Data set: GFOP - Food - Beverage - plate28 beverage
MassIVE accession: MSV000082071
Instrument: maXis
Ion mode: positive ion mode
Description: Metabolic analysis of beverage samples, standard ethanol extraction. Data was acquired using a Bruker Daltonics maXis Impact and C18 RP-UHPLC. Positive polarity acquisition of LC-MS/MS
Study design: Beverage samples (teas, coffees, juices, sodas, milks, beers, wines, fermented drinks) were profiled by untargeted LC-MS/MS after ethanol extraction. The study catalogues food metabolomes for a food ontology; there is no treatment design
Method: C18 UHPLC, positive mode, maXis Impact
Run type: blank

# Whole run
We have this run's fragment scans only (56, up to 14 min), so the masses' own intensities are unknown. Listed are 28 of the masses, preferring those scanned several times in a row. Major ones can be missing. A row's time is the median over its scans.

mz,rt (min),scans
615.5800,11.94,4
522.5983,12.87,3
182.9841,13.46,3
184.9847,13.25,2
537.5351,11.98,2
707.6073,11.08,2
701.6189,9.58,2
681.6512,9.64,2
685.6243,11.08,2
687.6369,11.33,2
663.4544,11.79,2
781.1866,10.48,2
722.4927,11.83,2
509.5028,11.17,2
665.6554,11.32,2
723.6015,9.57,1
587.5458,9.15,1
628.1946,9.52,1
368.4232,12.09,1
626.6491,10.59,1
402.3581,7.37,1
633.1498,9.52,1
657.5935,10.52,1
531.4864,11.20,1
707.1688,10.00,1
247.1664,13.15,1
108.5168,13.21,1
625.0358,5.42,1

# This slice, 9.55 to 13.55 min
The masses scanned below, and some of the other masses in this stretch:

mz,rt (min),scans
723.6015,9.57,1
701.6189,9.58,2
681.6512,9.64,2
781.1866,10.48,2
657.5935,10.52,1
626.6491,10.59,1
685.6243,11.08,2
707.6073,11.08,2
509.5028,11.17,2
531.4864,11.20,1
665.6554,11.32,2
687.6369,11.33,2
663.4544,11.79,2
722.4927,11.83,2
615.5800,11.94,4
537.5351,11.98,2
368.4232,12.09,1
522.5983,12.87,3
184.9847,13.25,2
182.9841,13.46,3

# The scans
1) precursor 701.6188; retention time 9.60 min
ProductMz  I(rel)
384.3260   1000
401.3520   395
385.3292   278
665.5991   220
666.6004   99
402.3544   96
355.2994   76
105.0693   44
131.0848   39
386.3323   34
Neutral losses: 2 H2O to 665.5991. Ion formula probably C44H81N2O4+. Likely class: Fatty Acyls.
Chance of each structure for C44H80N2O4 [M+H]+:
0.28 CCCCCCC(O)CCCCCCCCCCC(=O)NCc1cccc(CNC(=O)CCCCCCCCCCC(O)CCCCCC)c1
0.17 CCCCCCC(O)CCCCCCCCCCC(=O)NCc1ccc(CNC(=O)CCCCCCCCCCC(O)CCCCCC)cc1
0.03 CCCCCCCC(O)CCCCCCCCCC(=O)NCc1cccc(CNC(=O)CCCCCCCCCC(O)CCCCCCC)c1
0.52 something else

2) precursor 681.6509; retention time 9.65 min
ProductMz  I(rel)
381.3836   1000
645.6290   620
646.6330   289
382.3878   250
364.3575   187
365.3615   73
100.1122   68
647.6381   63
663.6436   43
Neutral losses: 2 H2O to 645.6290. Tentatively CCCCCCC(O)CCCCCCCCCCC(=O)NCCCCCCNC(=O)CCCCCCCCCCC(O)CCCCCC or a related isomer (C42H84N2O4, [M+H]+).

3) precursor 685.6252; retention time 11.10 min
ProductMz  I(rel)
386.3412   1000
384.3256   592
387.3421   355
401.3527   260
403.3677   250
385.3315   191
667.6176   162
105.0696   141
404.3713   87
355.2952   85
Neutral losses: H2O to 667.6176. Ion formula probably C44H81N2O3+.
Chance of each structure for C44H80N2O3 [M+H]+:
0.26 CCCCCCCCCCCCCCCCCC(=O)NCc1cccc(CNC(=O)CCCCCCCCCCC(O)CCCCCC)c1
0.74 something else

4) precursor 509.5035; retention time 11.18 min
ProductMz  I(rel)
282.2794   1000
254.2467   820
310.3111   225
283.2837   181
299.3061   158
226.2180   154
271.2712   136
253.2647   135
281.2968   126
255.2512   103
Tentatively N-[2-(tetradecanoylamino)ethyl]hexadecanamide, CCCCCCCCCCCCCCCC(=O)NCCNC(=O)CCCCCCCCCCCCC or a related isomer (C32H64N2O2, [M+H]+).

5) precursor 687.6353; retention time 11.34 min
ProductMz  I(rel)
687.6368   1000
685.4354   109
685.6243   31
Ion formula C42H84N2NaO3+; adduct and structure open. Another ion of the same compound would help confirm this.

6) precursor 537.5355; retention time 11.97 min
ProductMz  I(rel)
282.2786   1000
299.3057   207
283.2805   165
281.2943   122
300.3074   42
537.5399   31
Tentatively N-[2-(hexadecanoylamino)ethyl]hexadecanamide, CCCCCCCCCCCCCCCC(=O)NCCNC(=O)CCCCCCCCCCCCCCC or a related isomer (C34H68N2O2, [M+H]+).

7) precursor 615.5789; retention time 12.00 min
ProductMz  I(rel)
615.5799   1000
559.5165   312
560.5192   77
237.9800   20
Neutral losses: C4H8 to 559.5165. Tentatively CCCCCCCCCCCCCCCCCC(=O)NCCNC(=O)CCCCCCCCCCCCCCCCC or a related isomer (C38H76N2O2, [M+Na]+). Another ion of the same compound would help confirm this.

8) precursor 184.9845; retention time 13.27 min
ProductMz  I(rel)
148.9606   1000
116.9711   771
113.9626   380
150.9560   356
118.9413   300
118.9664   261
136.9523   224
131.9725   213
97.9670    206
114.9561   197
Reads as inorganic or metal-containing ion.

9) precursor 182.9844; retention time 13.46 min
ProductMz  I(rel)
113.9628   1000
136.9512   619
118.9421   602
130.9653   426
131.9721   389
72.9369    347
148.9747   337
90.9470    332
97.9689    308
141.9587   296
Reads as inorganic or metal-containing ion.

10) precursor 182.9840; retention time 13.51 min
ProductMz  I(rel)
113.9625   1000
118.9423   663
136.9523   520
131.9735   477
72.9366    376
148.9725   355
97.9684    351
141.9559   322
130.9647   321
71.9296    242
Reads as inorganic or metal-containing ion.

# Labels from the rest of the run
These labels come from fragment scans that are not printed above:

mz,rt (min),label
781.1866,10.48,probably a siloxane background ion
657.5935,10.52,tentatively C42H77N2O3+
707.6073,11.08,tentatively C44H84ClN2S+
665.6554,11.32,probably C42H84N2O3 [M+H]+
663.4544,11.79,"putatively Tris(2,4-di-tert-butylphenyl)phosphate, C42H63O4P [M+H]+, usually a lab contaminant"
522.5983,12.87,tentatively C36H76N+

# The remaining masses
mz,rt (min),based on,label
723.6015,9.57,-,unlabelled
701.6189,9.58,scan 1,tentatively C44H81N2O4+
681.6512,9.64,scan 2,"tentatively CCCCCCC(O)CCCCCCCCCCC(=O)NCCCCCCNC(=O)CCCCCCCCCCC(O)CCCCCC or an isomer, C42H84N2O4 [M+H]+, usually a lab contaminant"
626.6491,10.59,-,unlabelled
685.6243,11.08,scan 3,tentatively C44H81N2O3+
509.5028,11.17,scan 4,"tentatively N-[2-(tetradecanoylamino)ethyl]hexadecanamide or an isomer, C32H64N2O2 [M+H]+, usually a lab contaminant"
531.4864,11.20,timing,"probably [M+Na]+ of the molecule that gives 509.5028 (C32H64N2O2), usually a lab contaminant"
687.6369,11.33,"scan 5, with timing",probably [M+Na]+ of the molecule that gives 665.6554 (C42H84N2O3)
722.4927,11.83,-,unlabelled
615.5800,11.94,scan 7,"tentatively CCCCCCCCCCCCCCCCCC(=O)NCCNC(=O)CCCCCCCCCCCCCCCCC or an isomer, C38H76N2O2 [M+Na]+, usually a lab contaminant"
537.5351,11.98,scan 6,"tentatively N-[2-(hexadecanoylamino)ethyl]hexadecanamide or an isomer, C34H68N2O2 [M+H]+, usually a lab contaminant"
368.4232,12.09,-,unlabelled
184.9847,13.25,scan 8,probably an inorganic or metal-containing ion
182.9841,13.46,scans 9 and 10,probably an inorganic or metal-containing ion

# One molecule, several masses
- At 11.17 min, 2 masses probably come from one molecule, tentatively N-[2-(tetradecanoylamino)ethyl]hexadecanamide or an isomer (C32H64N2O2), usually a lab contaminant: 509.5028 [M+H]+ and 531.4864 [M+Na]+.
- At 11.32 min, 2 masses probably come from one molecule, C42H84N2O3: 665.6554 [M+H]+ and 687.6369 [M+Na]+.